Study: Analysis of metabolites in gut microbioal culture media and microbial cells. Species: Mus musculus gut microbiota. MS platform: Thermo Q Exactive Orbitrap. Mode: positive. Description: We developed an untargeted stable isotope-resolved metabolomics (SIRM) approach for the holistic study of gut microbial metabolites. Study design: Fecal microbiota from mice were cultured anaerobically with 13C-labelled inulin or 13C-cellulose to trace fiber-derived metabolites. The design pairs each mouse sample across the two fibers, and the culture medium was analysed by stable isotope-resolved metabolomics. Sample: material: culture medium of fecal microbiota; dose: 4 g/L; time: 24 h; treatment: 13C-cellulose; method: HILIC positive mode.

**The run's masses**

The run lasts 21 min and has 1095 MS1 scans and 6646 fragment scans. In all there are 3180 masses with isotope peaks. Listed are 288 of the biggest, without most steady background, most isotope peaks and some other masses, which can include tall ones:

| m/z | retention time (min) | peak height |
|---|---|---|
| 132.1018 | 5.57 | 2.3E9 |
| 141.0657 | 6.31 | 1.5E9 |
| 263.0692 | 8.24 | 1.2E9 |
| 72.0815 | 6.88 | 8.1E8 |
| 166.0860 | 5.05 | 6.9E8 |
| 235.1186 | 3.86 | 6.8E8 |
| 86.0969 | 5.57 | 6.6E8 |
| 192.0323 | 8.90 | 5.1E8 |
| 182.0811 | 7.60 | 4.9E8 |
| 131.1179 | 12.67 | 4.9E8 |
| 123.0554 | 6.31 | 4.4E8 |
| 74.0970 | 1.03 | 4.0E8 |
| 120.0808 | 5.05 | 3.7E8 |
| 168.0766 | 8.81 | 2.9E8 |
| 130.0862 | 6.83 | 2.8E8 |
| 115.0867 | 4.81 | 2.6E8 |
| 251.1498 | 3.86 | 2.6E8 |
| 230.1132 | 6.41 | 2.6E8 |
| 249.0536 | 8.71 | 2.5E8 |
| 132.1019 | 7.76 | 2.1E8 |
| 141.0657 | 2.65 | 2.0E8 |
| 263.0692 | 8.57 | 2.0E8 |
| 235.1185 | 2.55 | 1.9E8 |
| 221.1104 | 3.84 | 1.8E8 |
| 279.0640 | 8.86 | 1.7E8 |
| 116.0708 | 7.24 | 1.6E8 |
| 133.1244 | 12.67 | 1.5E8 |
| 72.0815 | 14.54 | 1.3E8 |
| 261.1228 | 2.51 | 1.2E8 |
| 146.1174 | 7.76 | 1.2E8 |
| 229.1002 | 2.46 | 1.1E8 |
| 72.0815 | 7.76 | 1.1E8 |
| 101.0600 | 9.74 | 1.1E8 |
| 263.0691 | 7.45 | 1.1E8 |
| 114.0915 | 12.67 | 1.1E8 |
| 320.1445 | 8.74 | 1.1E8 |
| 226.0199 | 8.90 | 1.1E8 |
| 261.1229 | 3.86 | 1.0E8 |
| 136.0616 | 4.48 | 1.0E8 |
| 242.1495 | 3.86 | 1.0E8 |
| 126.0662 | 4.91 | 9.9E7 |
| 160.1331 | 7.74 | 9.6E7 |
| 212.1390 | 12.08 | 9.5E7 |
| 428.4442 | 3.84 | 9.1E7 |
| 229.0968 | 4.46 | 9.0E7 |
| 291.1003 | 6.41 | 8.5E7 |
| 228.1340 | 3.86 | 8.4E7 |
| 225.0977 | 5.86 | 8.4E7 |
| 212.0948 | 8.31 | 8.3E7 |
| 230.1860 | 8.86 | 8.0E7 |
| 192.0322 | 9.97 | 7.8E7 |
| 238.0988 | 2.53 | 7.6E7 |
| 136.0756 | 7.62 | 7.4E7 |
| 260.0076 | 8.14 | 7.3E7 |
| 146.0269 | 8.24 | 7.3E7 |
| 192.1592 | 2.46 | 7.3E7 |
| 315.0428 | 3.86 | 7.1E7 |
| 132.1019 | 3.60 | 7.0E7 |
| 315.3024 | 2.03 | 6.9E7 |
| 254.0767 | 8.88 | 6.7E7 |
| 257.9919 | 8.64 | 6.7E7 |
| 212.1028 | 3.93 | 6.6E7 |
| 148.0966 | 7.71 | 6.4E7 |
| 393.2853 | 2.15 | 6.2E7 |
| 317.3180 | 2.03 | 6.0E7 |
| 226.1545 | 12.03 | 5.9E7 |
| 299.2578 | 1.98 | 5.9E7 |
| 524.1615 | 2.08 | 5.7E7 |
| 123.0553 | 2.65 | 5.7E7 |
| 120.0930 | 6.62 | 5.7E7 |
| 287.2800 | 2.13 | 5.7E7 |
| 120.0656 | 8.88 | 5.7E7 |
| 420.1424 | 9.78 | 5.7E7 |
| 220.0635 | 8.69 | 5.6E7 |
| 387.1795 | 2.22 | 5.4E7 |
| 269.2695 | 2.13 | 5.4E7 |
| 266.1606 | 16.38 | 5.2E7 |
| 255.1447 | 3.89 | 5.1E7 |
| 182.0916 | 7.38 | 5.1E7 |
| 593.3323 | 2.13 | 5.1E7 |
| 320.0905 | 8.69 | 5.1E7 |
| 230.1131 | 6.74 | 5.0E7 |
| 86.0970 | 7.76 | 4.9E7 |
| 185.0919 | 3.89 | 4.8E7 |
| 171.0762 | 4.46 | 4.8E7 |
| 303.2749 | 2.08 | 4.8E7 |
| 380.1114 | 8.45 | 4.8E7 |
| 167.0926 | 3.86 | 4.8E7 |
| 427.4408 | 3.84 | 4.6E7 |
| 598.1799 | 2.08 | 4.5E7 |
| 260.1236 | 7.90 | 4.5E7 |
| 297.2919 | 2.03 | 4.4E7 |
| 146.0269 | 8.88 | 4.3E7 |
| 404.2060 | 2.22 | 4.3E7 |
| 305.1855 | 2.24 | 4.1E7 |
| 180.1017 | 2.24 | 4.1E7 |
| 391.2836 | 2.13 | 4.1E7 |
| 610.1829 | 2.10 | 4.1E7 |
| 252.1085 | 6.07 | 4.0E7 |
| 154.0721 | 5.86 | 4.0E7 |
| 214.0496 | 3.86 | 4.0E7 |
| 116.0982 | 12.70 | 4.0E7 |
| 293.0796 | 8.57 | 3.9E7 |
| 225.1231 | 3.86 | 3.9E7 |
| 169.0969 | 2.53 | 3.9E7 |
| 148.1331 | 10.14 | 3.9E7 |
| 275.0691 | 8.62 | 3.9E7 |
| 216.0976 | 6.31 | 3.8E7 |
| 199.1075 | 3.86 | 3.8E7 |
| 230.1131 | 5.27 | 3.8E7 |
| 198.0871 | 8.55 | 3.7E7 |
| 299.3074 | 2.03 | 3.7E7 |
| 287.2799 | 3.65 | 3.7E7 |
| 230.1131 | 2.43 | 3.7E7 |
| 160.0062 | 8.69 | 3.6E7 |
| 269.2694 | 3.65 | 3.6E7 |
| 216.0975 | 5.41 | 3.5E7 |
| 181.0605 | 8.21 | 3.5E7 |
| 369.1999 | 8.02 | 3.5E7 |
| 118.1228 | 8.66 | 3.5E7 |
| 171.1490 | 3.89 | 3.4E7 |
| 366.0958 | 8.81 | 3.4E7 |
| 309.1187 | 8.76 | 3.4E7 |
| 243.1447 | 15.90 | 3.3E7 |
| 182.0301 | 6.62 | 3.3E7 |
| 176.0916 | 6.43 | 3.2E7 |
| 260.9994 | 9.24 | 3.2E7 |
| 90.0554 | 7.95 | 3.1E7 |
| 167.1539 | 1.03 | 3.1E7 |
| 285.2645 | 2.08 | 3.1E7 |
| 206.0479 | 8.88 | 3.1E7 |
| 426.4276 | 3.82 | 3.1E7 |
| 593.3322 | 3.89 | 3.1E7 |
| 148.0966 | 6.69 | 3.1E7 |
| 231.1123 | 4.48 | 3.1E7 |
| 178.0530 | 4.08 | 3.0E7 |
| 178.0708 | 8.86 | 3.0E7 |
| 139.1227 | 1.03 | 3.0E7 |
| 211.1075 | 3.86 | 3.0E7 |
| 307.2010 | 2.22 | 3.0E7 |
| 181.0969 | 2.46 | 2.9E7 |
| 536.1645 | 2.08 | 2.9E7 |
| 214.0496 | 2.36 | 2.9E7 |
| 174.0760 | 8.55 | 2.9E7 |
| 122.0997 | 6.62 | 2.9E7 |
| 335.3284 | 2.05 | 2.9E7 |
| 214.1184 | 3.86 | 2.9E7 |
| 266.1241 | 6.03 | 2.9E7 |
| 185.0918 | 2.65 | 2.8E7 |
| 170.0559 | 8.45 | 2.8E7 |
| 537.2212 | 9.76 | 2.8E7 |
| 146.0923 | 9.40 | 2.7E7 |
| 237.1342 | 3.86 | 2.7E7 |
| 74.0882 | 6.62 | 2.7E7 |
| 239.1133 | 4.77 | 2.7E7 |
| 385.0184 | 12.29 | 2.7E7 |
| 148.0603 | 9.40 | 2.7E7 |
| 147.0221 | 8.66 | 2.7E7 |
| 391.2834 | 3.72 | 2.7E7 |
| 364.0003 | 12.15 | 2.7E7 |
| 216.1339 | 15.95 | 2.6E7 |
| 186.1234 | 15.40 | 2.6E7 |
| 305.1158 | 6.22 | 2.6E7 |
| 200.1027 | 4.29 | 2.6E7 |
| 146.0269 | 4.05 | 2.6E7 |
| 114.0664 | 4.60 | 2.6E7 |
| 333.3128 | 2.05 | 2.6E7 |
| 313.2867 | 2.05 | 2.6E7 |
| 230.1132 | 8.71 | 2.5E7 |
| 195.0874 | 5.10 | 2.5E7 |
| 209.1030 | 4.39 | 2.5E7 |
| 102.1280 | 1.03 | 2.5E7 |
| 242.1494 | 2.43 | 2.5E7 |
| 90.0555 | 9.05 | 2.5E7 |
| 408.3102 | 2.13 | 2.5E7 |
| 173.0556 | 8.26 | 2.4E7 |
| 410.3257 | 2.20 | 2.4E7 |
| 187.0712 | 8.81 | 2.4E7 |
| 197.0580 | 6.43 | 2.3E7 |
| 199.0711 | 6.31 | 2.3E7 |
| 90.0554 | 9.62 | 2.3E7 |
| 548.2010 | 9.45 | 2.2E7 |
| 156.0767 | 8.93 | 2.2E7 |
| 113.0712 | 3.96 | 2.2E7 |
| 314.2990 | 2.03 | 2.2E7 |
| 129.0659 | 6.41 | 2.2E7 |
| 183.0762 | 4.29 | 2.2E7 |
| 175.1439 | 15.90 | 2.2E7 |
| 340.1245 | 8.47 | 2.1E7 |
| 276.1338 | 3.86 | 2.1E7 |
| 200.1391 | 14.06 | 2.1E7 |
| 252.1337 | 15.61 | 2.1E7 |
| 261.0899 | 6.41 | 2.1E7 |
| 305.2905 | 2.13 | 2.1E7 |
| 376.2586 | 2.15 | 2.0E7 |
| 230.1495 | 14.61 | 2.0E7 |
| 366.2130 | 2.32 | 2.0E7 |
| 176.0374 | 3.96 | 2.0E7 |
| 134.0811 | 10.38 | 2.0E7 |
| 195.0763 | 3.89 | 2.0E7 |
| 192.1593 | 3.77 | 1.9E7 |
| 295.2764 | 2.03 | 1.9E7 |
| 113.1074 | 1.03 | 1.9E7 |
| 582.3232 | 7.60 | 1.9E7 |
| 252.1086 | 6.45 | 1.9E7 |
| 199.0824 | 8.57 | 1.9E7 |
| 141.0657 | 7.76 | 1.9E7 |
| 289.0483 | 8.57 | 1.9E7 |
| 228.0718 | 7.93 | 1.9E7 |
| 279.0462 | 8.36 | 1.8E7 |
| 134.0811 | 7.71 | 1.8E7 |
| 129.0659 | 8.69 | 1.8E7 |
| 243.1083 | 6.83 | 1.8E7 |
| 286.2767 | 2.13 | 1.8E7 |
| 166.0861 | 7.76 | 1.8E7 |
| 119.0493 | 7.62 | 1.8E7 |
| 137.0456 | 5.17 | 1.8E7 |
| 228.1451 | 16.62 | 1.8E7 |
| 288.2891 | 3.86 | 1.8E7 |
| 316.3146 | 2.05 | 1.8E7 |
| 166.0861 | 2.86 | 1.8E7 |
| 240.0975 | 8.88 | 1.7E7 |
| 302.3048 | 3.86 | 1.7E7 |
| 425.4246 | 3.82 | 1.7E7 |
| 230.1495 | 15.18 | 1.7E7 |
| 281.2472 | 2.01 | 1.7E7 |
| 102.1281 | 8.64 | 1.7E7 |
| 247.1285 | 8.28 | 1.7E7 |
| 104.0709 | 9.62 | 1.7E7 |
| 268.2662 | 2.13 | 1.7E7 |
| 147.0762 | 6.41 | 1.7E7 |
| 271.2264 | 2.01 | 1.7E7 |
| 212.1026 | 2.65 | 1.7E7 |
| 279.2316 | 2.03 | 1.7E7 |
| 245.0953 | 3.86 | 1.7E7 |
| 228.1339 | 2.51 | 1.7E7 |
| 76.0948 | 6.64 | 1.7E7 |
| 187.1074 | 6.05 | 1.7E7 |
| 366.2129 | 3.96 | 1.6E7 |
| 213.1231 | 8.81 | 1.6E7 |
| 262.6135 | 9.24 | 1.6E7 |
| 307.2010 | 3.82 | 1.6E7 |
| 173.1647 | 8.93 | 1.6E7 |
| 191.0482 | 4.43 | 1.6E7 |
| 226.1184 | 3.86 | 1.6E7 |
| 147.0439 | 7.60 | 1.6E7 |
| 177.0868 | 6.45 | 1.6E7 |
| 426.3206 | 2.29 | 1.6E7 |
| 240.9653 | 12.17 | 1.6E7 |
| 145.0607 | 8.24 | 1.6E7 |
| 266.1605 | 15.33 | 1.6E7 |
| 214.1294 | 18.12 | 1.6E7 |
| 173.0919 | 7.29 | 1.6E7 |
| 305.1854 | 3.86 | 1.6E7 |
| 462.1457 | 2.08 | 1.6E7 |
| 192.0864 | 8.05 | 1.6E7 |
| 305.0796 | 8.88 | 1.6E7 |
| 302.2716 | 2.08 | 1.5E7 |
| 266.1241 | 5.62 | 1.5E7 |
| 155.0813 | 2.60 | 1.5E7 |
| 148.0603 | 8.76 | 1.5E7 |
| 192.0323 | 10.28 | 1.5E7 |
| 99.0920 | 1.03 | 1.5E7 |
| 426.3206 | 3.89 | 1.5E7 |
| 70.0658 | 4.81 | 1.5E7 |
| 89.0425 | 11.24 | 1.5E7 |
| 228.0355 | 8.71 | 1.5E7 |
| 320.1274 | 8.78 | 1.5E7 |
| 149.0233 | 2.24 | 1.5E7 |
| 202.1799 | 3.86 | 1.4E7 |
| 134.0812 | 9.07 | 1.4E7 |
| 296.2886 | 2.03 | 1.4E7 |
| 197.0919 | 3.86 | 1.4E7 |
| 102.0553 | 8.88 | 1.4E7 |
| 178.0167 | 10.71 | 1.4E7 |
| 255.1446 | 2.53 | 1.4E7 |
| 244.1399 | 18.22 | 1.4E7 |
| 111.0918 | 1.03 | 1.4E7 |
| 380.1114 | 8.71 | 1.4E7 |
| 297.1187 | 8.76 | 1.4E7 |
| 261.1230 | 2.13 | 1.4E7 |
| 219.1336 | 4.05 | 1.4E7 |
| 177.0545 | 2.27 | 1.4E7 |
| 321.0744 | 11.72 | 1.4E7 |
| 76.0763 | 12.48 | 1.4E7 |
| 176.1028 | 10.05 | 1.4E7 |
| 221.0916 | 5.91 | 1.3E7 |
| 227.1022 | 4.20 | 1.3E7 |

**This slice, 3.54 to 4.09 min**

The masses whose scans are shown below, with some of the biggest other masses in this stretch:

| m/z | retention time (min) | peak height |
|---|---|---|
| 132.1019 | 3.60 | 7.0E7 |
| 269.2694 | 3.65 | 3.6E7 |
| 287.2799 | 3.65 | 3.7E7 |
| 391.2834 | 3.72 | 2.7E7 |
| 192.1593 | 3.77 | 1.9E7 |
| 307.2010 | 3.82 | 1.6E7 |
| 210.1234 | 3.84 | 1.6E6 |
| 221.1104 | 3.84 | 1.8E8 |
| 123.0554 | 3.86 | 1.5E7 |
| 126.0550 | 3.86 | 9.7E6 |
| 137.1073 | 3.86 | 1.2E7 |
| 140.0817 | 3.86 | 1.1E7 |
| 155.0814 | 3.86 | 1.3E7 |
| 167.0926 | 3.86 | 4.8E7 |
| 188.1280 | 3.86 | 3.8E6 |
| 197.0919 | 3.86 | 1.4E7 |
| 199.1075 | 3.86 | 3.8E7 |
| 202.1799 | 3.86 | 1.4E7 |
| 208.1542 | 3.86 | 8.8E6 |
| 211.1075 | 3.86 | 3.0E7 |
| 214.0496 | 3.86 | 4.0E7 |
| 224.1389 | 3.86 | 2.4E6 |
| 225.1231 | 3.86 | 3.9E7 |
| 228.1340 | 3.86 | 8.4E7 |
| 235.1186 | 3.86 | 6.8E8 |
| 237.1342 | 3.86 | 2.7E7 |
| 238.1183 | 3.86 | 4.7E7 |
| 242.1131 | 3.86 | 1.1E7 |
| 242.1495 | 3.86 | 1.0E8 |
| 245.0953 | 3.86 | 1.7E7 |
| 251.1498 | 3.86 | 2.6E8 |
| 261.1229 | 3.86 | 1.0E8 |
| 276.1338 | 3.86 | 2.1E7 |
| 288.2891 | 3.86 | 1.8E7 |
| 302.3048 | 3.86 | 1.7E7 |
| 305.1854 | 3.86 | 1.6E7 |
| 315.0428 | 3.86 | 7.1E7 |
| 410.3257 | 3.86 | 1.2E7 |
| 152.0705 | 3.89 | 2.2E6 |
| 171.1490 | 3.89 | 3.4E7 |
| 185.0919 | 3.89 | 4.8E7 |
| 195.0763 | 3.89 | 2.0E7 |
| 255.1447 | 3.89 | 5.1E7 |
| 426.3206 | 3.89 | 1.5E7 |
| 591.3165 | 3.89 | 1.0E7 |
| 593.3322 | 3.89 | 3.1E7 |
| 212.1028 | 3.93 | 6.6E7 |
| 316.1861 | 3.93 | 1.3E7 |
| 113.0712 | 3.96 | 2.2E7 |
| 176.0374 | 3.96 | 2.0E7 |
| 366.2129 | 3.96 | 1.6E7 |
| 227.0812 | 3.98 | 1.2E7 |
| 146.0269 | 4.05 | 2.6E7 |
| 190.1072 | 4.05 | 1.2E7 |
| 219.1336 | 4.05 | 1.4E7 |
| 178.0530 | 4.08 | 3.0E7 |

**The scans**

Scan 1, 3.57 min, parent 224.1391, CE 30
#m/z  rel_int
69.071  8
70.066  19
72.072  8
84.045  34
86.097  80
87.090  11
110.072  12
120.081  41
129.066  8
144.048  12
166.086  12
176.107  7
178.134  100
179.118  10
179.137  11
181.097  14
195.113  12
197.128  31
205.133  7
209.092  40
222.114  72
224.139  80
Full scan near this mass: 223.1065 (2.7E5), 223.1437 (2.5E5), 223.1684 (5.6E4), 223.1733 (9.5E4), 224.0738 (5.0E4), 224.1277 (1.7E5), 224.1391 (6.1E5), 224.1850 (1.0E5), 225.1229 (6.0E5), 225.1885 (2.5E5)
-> Ion C11H18N3O2+, likely [M+H]+ of C11H17N3O2; structure open.
Peaks:
m/z 224.139 C11H18N3O2+ (precursor)
m/z 197.128 C10H17N2O2+ (HCN lost)
m/z 195.113 C10H15N2O2+ (CH3N lost)
m/z 181.097 C9H13N2O2+ (C2H5N lost)
m/z 179.118 C10H15N2O+ (CH3NO lost)
m/z 178.134 C10H16N3+ (CH2O2 lost)
m/z 166.086 C9H12NO2+ (C2H6N2 lost)
m/z 129.066 C5H9N2O2+ (C6H9N lost)
m/z 120.081 C8H10N+
m/z 110.072 C5H8N3+
m/z 86.097 C5H12N+
m/z 84.045 C4H6NO+
m/z 70.066 C4H8N+
m/z 69.071 C5H9+

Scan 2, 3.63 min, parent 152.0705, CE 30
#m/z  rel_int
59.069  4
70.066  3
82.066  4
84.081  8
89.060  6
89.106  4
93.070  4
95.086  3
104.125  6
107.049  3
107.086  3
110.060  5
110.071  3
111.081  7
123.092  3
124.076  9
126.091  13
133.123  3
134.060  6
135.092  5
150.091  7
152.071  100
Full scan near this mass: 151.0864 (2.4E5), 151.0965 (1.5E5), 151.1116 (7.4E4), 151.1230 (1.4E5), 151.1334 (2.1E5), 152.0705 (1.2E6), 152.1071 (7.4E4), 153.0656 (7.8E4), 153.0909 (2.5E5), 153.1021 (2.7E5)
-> Tentative composition C8H10NO2+.

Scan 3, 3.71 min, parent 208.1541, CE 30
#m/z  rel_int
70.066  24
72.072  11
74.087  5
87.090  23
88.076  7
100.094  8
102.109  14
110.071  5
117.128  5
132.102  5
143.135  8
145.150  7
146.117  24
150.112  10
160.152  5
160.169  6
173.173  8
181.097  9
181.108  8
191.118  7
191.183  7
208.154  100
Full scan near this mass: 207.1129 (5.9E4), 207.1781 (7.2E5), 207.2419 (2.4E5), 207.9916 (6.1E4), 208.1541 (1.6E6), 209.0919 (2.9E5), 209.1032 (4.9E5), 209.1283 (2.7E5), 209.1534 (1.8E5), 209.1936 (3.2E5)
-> Tentative composition C9H22NO4+.

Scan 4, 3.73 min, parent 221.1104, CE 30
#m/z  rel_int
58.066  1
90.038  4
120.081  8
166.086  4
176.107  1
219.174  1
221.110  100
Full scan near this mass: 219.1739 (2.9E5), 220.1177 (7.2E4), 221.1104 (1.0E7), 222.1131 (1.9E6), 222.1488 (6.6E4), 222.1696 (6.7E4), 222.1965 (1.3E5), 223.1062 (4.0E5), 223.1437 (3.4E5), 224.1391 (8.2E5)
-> [M+H]+ of C12H16N2S, probably Xylazine, Cc1cccc(C)c1NC1=NCCCS1.
Ranked candidates for C12H16N2S [M+H]+:
Xylazine, Cc1cccc(C)c1NC1=NCCCS1 0.90
not listed 0.10
Peaks:
m/z 221.110 C12H17N2S+ (precursor)
m/z 120.081 C8H10N+
m/z 90.038 C3H8NS+
m/z 58.066 C3H8N+

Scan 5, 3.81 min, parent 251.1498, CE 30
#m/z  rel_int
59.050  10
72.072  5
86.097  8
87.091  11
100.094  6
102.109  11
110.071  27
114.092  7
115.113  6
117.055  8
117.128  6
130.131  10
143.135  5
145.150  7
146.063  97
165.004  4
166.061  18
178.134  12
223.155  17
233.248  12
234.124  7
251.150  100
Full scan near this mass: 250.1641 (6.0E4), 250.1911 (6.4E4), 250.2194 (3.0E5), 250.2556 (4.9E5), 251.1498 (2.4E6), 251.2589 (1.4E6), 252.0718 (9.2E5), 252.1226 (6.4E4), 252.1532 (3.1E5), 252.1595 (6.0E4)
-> Tentative composition C12H19N4O2+. A better scan would help confirm this.

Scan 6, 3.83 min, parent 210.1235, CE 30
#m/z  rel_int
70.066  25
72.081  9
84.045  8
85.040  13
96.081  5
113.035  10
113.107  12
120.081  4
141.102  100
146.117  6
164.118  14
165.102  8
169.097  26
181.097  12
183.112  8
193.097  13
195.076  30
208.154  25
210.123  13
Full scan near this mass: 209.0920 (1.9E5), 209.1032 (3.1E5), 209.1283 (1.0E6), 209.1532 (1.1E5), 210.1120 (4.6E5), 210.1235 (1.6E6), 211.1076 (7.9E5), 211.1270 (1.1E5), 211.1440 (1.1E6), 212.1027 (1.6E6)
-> Ion C10H16N3O2+, likely [M+H]+ of C10H15N3O2; structure open. A better scan would help confirm this.
Ranked candidates for C10H15N3O2 [M+H]+:
3-methyl-2-(pyrazin-2-ylmethylamino)butanoic acid, CC(C)C(NCc1cnccn1)C(=O)O 0.18
not listed 0.82
Peaks:
m/z 210.123 C10H16N3O2+ (precursor)
m/z 193.097 C10H13N2O2+ (NH3 lost)
m/z 183.112 C9H15N2O2+ (HCN lost)
m/z 181.097 C9H13N2O2+ (CH3N lost)
m/z 169.097 C8H13N2O2+ (C2H3N lost)
m/z 165.102 C9H13N2O+ (CH3NO lost)
m/z 164.118 C9H14N3+ (CH2O2 lost)
m/z 141.102 C7H13N2O+ (C3H3NO lost)
m/z 120.081 C8H10N+ (C2H6N2O2 lost)
m/z 113.107 C6H13N2+ (C4H3NO2 lost)
m/z 113.035 C4H5N2O2+ (C6H11N lost)
m/z 96.081 C6H10N+
m/z 85.040 C3H5N2O+
m/z 84.045 C4H6NO+
m/z 72.081 C4H10N+
m/z 70.066 C4H8N+

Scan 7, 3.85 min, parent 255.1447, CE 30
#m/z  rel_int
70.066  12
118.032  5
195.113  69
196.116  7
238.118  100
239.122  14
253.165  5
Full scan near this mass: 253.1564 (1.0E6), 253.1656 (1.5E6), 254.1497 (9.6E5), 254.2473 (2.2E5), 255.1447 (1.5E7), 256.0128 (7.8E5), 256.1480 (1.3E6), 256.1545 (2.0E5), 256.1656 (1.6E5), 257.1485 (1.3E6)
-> Ion C11H19N4O3+, likely [M+H]+ of C11H18N4O3; structure open.
Ranked candidates for C11H18N4O3 [M+H]+:
NC(=O)NCCCC1NC(=O)C2CCCN2C1=O (in silico) 0.20
not listed 0.80
Peaks:
m/z 238.118 C11H16N3O3+ (NH3 lost)
m/z 195.113 C10H15N2O2+ (CH4N2O lost)
m/z 70.066 C4H8N+

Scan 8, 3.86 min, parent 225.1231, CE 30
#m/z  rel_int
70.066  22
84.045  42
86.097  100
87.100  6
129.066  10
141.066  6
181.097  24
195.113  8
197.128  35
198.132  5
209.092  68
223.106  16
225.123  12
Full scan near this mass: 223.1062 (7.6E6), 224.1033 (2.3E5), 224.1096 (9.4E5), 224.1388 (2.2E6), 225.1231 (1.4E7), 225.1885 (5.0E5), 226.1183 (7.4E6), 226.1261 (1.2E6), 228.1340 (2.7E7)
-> The ion is C11H17N2O3+.
Peaks:
m/z 225.123 C11H17N2O3+ (precursor)
m/z 209.092 C10H13N2O3+ (CH4 lost)
m/z 197.128 C10H17N2O2+ (CO lost)
m/z 195.113 C10H15N2O2+ (CH2O lost)
m/z 181.097 C9H13N2O2+ (C2H4O lost)
m/z 141.066 C6H9N2O2+ (C5H8O lost)
m/z 129.066 C5H9N2O2+ (C6H8O lost)
m/z 86.097 C5H12N+
m/z 84.045 C4H6NO+
m/z 70.066 C4H8N+

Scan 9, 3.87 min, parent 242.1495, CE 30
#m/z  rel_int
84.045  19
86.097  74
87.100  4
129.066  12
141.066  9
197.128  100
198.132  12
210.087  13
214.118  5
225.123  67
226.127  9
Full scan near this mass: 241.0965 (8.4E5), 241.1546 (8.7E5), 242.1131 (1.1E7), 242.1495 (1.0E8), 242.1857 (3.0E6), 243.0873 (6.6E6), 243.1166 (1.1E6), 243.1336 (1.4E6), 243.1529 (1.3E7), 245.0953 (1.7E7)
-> Tentatively CC(C)CC1NC(=O)C(CCC(N)=O)NC1=O or a related isomer (C11H19N3O3, [M+H]+).
Peaks:
m/z 225.123 C11H17N2O3+ (NH3 lost)
m/z 214.118 C9H16N3O3+ (C2H4 lost)
m/z 197.128 C10H17N2O2+ (CH3NO lost)
m/z 141.066 C6H9N2O2+
m/z 129.066 C5H9N2O2+
m/z 86.097 C5H12N+
m/z 84.045 C4H6NO+

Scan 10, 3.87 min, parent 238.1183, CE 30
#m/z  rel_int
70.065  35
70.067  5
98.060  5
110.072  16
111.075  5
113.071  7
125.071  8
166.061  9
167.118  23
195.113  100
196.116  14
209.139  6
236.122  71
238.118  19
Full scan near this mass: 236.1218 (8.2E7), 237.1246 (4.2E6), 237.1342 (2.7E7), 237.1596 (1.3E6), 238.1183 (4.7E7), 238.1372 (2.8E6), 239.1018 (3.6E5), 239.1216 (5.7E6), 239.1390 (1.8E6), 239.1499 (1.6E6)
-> The ion is C11H16N3O3+. This ion alone may not settle the call.
Peaks:
m/z 238.118 C11H16N3O3+ (precursor)
m/z 195.113 C10H15N2O2+ (HNCO lost)
m/z 167.118 C9H15N2O+ (C2HNO2 lost)
m/z 166.061 C7H8N3O2+ (C4H8O lost)
m/z 125.071 C6H9N2O+
m/z 113.071 C5H9N2O+
m/z 110.072 C5H8N3+
m/z 98.060 C5H8NO+
m/z 70.065 C4H8N+

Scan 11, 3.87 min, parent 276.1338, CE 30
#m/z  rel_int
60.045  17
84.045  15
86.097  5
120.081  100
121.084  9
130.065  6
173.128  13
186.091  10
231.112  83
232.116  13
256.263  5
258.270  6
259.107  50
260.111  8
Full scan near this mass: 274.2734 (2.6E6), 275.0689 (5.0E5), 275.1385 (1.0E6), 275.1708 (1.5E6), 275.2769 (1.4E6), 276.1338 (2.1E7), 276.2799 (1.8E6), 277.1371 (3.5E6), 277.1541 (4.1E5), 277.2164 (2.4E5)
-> Tentative composition C14H18N3O3+. Class: Carboxylic acids and derivatives.
Peaks:
m/z 259.107 C14H15N2O3+ (NH3 lost)
m/z 231.112 C13H15N2O2+ (CH3NO lost)
m/z 186.091 C12H12NO+ (C2H6N2O2 lost)
m/z 130.065 C9H8N+
m/z 120.081 C8H10N+
m/z 86.097 C5H12N+
m/z 84.045 C4H6NO+
m/z 60.045 C2H6NO+

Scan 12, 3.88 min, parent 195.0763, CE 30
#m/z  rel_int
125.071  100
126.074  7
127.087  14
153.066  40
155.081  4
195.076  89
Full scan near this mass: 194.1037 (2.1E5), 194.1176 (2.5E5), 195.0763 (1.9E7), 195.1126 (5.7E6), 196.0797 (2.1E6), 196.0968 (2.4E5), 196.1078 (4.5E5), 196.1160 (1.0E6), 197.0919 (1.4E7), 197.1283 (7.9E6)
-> The ion is C9H11N2O3+.
Peaks:
m/z 195.076 C9H11N2O3+ (precursor)
m/z 153.066 C7H9N2O2+ (C2H2O lost)
m/z 125.071 C6H9N2O+ (C3H2O2 lost)

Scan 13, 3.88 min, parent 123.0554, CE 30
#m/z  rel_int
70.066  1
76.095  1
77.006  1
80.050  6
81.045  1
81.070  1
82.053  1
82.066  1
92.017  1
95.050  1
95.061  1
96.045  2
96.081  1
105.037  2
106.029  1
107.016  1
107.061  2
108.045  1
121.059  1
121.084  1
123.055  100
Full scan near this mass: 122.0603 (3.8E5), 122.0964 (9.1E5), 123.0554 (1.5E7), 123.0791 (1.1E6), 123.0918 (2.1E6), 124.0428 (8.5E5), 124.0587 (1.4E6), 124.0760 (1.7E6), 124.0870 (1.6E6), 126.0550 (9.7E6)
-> The ion is C6H7N2O+. Possibly formed in the source.
Peaks:
m/z 123.055 C6H7N2O+ (precursor)
m/z 106.029 C6H4NO+ (NH3 lost)
m/z 96.045 C5H6NO+ (HCN lost)
m/z 95.061 C5H7N2+ (CO lost)
m/z 81.045 C4H5N2+ (C2H2O lost)
m/z 80.050 C5H6N+ (HNCO lost)

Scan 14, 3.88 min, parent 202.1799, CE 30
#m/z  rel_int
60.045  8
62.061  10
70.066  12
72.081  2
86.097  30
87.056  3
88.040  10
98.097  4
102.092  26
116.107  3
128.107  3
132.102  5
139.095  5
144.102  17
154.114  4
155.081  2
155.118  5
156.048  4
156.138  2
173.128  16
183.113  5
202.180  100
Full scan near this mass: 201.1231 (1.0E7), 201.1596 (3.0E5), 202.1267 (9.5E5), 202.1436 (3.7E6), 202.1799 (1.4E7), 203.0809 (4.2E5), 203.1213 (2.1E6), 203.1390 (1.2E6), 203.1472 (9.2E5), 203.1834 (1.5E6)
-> The ion is C11H24NO2+.
Peaks:
m/z 202.180 C11H24NO2+ (precursor)
m/z 156.138 C9H18NO+ (C2H6O lost)
m/z 144.102 C7H14NO2+ (C4H10 lost)
m/z 132.102 C6H14NO2+ (C5H10 lost)
m/z 128.107 C7H14NO+ (C4H10O lost)
m/z 116.107 C6H14NO+ (C5H10O lost)
m/z 102.092 C5H12NO+
m/z 98.097 C6H12N+
m/z 88.040 C3H6NO2+
m/z 86.097 C5H12N+
m/z 72.081 C4H10N+
m/z 70.066 C4H8N+
m/z 62.061 C2H8NO+
m/z 60.045 C2H6NO+

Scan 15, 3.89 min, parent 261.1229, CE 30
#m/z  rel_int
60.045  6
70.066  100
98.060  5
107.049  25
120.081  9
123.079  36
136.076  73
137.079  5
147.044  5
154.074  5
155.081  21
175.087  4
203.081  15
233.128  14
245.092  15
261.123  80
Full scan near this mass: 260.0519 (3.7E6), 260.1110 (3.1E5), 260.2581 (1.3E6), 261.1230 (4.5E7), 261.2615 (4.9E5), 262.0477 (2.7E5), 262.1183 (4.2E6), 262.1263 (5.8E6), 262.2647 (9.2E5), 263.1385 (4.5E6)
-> cyclo(tyrosyl-prolyl), O=C1NC(Cc2ccc(O)cc2)C(=O)N2CCCC12 or a close isomer (C14H16N2O3, [M+H]+).
Ranked candidates for C14H16N2O3 [M+H]+:
cyclo(tyrosyl-prolyl), O=C1NC(Cc2ccc(O)cc2)C(=O)N2CCCC12 0.18
not listed 0.82
Peaks:
m/z 261.123 C14H17N2O3+ (precursor)
m/z 245.092 C13H13N2O3+ (CH4 lost)
m/z 233.128 C13H17N2O2+ (CO lost)
m/z 203.081 C11H11N2O2+ (C3H6O lost)
m/z 175.087 C10H11N2O+ (C4H6O2 lost)
m/z 155.081 C7H11N2O2+
m/z 147.044 C9H7O2+
m/z 136.076 C8H10NO+
m/z 120.081 C8H10N+
m/z 107.049 C7H7O+
m/z 98.060 C5H8NO+
m/z 70.066 C4H8N+
m/z 60.045 C2H6NO+

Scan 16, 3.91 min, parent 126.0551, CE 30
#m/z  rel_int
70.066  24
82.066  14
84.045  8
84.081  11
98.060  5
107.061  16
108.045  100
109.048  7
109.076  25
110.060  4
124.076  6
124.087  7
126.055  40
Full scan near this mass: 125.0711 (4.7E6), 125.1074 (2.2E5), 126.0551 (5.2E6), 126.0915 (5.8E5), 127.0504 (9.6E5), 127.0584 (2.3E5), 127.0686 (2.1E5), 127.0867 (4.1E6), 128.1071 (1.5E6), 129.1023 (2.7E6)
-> Ion C6H8NO2+, likely [M+H]+ of C6H7NO2; structure open.
Ranked candidates for C6H7NO2 [M+H]+:
4-Aminocatechol, Nc1ccc(O)c(O)c1 0.08
4-iminocyclohexa-1,5-diene-1,3-diol, N=C1C=CC(O)=CC1O 0.04
not listed 0.88
Peaks:
m/z 126.055 C6H8NO2+ (precursor)
m/z 108.045 C6H6NO+ (H2O lost)
m/z 98.060 C5H8NO+ (CO lost)
m/z 84.045 C4H6NO+ (C2H2O lost)
m/z 82.066 C5H8N+ (CO2 lost)
m/z 70.066 C4H8N+ (C2O2 lost)

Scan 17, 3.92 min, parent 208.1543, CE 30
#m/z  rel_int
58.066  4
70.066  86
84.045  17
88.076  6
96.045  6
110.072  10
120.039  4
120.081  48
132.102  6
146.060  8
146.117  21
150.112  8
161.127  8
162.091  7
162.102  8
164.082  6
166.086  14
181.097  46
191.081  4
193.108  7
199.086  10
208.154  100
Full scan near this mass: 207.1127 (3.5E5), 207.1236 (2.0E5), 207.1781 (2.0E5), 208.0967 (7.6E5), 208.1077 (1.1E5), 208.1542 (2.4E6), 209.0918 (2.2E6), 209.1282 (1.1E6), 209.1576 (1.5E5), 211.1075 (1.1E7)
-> Tentative composition C9H22NO4+.
Peaks:
m/z 208.154 C9H22NO4+ (precursor)
m/z 150.112 C6H16NO3+ (C3H6O lost)
m/z 146.117 C7H16NO2+ (C2H6O2 lost)
m/z 132.102 C6H14NO2+ (C3H8O2 lost)
m/z 120.081 C8H10N+
m/z 96.045 C5H6NO+
m/z 88.076 C4H10NO+
m/z 84.045 C4H6NO+
m/z 70.066 C4H8N+
m/z 58.066 C3H8N+

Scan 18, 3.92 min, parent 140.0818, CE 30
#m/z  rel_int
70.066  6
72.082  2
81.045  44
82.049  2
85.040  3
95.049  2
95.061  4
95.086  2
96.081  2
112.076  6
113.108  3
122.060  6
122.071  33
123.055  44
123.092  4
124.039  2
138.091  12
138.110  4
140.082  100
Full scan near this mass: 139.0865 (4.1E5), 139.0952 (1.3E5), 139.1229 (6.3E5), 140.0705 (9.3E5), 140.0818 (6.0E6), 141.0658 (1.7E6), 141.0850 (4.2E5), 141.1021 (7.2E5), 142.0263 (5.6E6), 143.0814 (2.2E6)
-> Ion C6H10N3O+, likely [M+H]+ of C6H9N3O; structure open.
Ranked candidates for C6H9N3O [M+H]+:
histidinal, NC(C=O)Cc1c[nH]cn1 0.06
4-Amino-5-hydroxymethyl-2-methylpyrimidine, Cc1ncc(CO)c(=N)[nH]1 0.04
not listed 0.90
Peaks:
m/z 140.082 C6H10N3O+ (precursor)
m/z 123.055 C6H7N2O+ (NH3 lost)
m/z 122.071 C6H8N3+ (H2O lost)
m/z 95.061 C5H7N2+ (CH3NO lost)
m/z 85.040 C3H5N2O+ (C3H5N lost)
m/z 81.045 C4H5N2+ (C2H5NO lost)
m/z 72.082 C4H10N+ (C2N2O lost)
m/z 70.066 C4H8N+ (C2H2N2O lost)

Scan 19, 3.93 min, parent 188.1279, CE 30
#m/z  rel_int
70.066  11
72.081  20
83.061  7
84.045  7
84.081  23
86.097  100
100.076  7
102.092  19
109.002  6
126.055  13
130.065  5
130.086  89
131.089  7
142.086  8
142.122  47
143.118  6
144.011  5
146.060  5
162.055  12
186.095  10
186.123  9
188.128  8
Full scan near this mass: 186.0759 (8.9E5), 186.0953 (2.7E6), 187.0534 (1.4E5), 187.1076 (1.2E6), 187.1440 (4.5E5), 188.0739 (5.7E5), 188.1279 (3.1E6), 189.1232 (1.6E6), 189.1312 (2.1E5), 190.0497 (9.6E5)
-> Ion C9H18NO3+, likely [M+H]+ of C9H17NO3; structure open.
Peaks:
m/z 188.128 C9H18NO3+ (precursor)
m/z 142.122 C8H16NO+ (CH2O2 lost)
m/z 142.086 C7H12NO2+ (C2H6O lost)
m/z 130.086 C6H12NO2+ (C3H6O lost)
m/z 126.055 C6H8NO2+
m/z 102.092 C5H12NO+ (C4H6O2 lost)
m/z 100.076 C5H10NO+ (C4H8O2 lost)
m/z 86.097 C5H12N+
m/z 84.081 C5H10N+
m/z 84.045 C4H6NO+
m/z 72.081 C4H10N+
m/z 70.066 C4H8N+

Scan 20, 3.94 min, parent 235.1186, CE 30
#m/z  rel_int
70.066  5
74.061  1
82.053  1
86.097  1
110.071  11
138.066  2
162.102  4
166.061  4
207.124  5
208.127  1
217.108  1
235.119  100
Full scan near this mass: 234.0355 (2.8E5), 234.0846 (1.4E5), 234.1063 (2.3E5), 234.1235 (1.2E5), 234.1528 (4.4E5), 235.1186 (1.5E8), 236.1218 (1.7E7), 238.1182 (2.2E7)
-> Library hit: Cyclo(his-pro); C11H14N4O2; [M+H]+; O=C1NC(Cc2cnc[nH]2)C(=O)N2CCCC12.
Peaks:
m/z 235.119 C11H15N4O2+ (precursor)
m/z 217.108 C11H13N4O+ (H2O lost)
m/z 207.124 C10H15N4O+ (CO lost)
m/z 166.061 C7H8N3O2+ (C4H7N lost)
m/z 162.102 C9H12N3+ (C2H3NO2 lost)
m/z 138.066 C6H8N3O+ (C5H7NO lost)
m/z 110.071 C5H8N3+ histidine immonium
m/z 70.066 C4H8N+ pyrrolinium (proline/pyrrolidine immonium)

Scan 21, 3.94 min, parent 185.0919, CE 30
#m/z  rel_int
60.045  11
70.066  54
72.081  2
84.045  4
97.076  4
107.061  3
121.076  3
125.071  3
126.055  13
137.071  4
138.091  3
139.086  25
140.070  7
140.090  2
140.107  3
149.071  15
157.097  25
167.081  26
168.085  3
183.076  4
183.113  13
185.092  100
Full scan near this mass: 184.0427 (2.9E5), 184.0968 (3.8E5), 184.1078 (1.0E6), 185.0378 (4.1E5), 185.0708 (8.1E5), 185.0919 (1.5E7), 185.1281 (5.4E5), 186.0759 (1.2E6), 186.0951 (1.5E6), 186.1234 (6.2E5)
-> The ion is C8H13N2O3+.
Peaks:
m/z 185.092 C8H13N2O3+ (precursor)
m/z 167.081 C8H11N2O2+ (H2O lost)
m/z 157.097 C7H13N2O2+ (CO lost)
m/z 149.071 C8H9N2O+ (2 H2O lost)
m/z 140.070 C7H10NO2+ (CH3NO lost)
m/z 139.086 C7H11N2O+ (CH2O2 lost)
m/z 137.071 C7H9N2O+ (CH4O2 lost)
m/z 126.055 C6H8NO2+ (C2H5NO lost)
m/z 125.071 C6H9N2O+ (C2H4O2 lost)
m/z 121.076 C7H9N2+ (CH2O2 + H2O lost)
m/z 107.061 C6H7N2+ (C2H6O3 lost)
m/z 97.076 C5H9N2+ (C3H4O3 lost)
m/z 84.045 C4H6NO+
m/z 72.081 C4H10N+
m/z 70.066 C4H8N+
m/z 60.045 C2H6NO+

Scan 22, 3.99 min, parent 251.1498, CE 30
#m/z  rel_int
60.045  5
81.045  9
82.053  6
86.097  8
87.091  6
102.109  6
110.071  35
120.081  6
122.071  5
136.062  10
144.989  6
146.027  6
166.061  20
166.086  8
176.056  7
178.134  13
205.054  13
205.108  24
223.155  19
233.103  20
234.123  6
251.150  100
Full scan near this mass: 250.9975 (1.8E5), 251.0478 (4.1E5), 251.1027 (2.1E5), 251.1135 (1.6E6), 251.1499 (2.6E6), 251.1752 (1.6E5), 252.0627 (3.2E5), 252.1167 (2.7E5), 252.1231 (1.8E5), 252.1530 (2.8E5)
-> Tentative composition C12H19N4O2+. The spectrum may be mixed.
Peaks:
m/z 251.150 C12H19N4O2+ (precursor)
m/z 234.123 C12H16N3O2+ (NH3 lost)
m/z 223.155 C11H19N4O+ (CO lost)
m/z 205.108 C10H13N4O+ (C2H6O lost)
m/z 178.134 C10H16N3+ (C2H3NO2 lost)
m/z 166.086 C9H12NO2+ (C3H7N3 lost)
m/z 166.061 C7H8N3O2+ (C5H11N lost)
m/z 122.071 C6H8N3+
m/z 120.081 C8H10N+
m/z 110.071 C5H8N3+
m/z 86.097 C5H12N+
m/z 81.045 C4H5N2+
m/z 60.045 C2H6NO+

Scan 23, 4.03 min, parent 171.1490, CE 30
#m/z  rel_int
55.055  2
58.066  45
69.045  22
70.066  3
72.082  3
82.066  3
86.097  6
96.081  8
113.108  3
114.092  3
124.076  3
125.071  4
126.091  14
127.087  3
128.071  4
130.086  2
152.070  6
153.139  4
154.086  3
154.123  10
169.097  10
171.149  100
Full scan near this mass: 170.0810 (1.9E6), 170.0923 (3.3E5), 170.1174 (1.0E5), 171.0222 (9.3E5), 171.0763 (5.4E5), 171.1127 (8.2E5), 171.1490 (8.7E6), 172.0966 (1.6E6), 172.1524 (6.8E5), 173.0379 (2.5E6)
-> Tentative composition C9H19N2O+.
Peaks:
m/z 171.149 C9H19N2O+ (precursor)
m/z 154.123 C9H16NO+ (NH3 lost)
m/z 153.139 C9H17N2+ (H2O lost)
m/z 127.087 C6H11N2O+ (C3H8 lost)
m/z 126.091 C7H12NO+ (C2H7N lost)
m/z 114.092 C6H12NO+ (C3H7N lost)
m/z 113.108 C6H13N2+ (C3H6O lost)
m/z 96.081 C6H10N+ (C3H9NO lost)
m/z 86.097 C5H12N+ (C4H7NO lost)
m/z 82.066 C5H8N+ (C4H11NO lost)
m/z 72.082 C4H10N+ (C5H9NO lost)
m/z 70.066 C4H8N+
m/z 69.045 C3H5N2+
m/z 58.066 C3H8N+
m/z 55.055 C4H7+

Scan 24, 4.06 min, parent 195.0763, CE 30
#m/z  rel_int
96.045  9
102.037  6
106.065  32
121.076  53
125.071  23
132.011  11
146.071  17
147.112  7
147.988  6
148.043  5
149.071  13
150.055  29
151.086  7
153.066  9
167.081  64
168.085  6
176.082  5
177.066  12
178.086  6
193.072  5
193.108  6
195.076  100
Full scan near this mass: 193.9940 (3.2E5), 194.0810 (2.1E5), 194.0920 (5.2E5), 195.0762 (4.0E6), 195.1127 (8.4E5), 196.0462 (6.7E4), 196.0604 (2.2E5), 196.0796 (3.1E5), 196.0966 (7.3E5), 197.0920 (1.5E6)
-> The ion is C9H11N2O3+.
Peaks:
m/z 195.076 C9H11N2O3+ (precursor)
m/z 177.066 C9H9N2O2+ (H2O lost)
m/z 167.081 C8H11N2O2+ (CO lost)
m/z 153.066 C7H9N2O2+ (C2H2O lost)
m/z 151.086 C8H11N2O+ (CO2 lost)
m/z 150.055 C8H8NO2+ (CH3NO lost)
m/z 149.071 C8H9N2O+ (CH2O2 lost)
m/z 125.071 C6H9N2O+ (C3H2O2 lost)
m/z 121.076 C7H9N2+ (C2H2O3 lost)
m/z 106.065 C7H8N+ (C2H3NO3 lost)
m/z 96.045 C5H6NO+ (C4H5NO2 lost)

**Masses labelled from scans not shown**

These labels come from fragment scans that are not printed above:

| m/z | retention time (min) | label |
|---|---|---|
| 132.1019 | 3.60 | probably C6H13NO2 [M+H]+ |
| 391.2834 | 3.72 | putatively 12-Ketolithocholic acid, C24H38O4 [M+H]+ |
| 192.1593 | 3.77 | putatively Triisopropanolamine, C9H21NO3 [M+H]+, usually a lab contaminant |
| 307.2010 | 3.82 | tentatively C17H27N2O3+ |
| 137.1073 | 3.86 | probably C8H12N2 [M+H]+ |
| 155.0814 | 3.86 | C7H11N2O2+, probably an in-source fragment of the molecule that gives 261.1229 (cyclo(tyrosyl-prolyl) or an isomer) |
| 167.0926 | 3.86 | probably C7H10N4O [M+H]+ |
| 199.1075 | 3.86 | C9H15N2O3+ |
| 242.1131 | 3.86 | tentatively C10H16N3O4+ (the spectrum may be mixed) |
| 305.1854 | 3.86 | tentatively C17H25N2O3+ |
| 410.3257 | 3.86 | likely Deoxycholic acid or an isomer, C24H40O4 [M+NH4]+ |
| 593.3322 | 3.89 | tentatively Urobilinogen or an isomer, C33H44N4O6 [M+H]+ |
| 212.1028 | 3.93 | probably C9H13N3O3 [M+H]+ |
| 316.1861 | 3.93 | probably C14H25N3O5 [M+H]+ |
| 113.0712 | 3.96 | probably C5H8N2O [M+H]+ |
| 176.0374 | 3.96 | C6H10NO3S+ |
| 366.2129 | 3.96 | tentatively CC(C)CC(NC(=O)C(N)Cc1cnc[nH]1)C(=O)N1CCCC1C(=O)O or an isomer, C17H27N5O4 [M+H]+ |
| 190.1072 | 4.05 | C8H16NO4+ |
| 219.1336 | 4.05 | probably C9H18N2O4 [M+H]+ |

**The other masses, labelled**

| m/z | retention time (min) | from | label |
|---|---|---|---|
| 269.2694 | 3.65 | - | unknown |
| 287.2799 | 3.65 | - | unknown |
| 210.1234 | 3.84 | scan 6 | probably C10H15N3O2 [M+H]+ |
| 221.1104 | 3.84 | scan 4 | likely Xylazine, C12H16N2S [M+H]+ |
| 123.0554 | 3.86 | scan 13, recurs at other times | C6H7N2O+ (perhaps background, or a peak's tail) |
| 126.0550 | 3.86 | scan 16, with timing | C6H8NO2+, probably an in-source fragment of the molecule that gives 185.0919 (C8H13N2O3+) |
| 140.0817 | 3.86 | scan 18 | probably C6H9N3O [M+H]+ |
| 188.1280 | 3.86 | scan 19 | probably C9H17NO3 [M+H]+ |
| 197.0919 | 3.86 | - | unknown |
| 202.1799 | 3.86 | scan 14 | C11H24NO2+ |
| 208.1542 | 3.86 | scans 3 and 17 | tentatively C9H22NO4+ |
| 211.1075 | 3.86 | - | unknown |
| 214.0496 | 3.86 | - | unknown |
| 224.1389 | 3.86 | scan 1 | probably C11H17N3O2 [M+H]+ |
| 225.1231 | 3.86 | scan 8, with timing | probably [M+H-NH3]+ of the molecule that gives 242.1495 (tentatively CC(C)CC1NC(=O)C(CCC(N)=O)NC1=O or an isomer) |
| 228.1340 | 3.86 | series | probably a PEG-type polymer or detergent, in a series 44.026 Da apart in neutral mass |
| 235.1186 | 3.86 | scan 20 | putatively Cyclo(his-pro), C11H14N4O2 [M+H]+ |
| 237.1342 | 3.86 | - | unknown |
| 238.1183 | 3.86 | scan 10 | probably C11H16N3O3+ |
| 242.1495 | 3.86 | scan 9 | tentatively CC(C)CC1NC(=O)C(CCC(N)=O)NC1=O or an isomer, C11H19N3O3 [M+H]+ |
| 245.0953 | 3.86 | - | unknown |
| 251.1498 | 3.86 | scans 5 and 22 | tentatively C12H19N4O2+ |
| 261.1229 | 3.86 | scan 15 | cyclo(tyrosyl-prolyl) or an isomer, C14H16N2O3 [M+H]+ |
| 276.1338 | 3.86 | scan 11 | tentatively C14H18N3O3+ |
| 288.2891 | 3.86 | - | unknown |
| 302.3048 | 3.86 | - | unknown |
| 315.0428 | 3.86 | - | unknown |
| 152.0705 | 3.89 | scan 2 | tentatively C8H10NO2+ |
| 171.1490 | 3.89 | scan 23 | tentatively C9H19N2O+ |
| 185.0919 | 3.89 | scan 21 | C8H13N2O3+ |
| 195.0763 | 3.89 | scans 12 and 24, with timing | probably [M+H-NH3]+ of the molecule that gives 212.1028 (C9H13N3O3) |
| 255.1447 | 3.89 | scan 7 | probably C11H18N4O3 [M+H]+ |
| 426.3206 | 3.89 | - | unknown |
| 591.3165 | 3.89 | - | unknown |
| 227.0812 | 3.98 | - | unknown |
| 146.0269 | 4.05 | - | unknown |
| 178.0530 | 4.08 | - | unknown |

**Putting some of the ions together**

- At 3.86 min, 2 masses probably come from one molecule, cyclo(tyrosyl-prolyl) or an isomer (C14H16N2O3): 261.1229 [M+H]+ and 155.0814 fragment.
- At 3.86 min, 2 masses probably come from one molecule, tentatively CC(C)CC1NC(=O)C(CCC(N)=O)NC1=O or an isomer (C11H19N3O3): 242.1495 [M+H]+ and 225.1231 [M+H-NH3]+.
- At 3.93 min, 2 masses probably come from one molecule, C9H13N3O3: 212.1028 [M+H]+ and 195.0763 [M+H-NH3]+.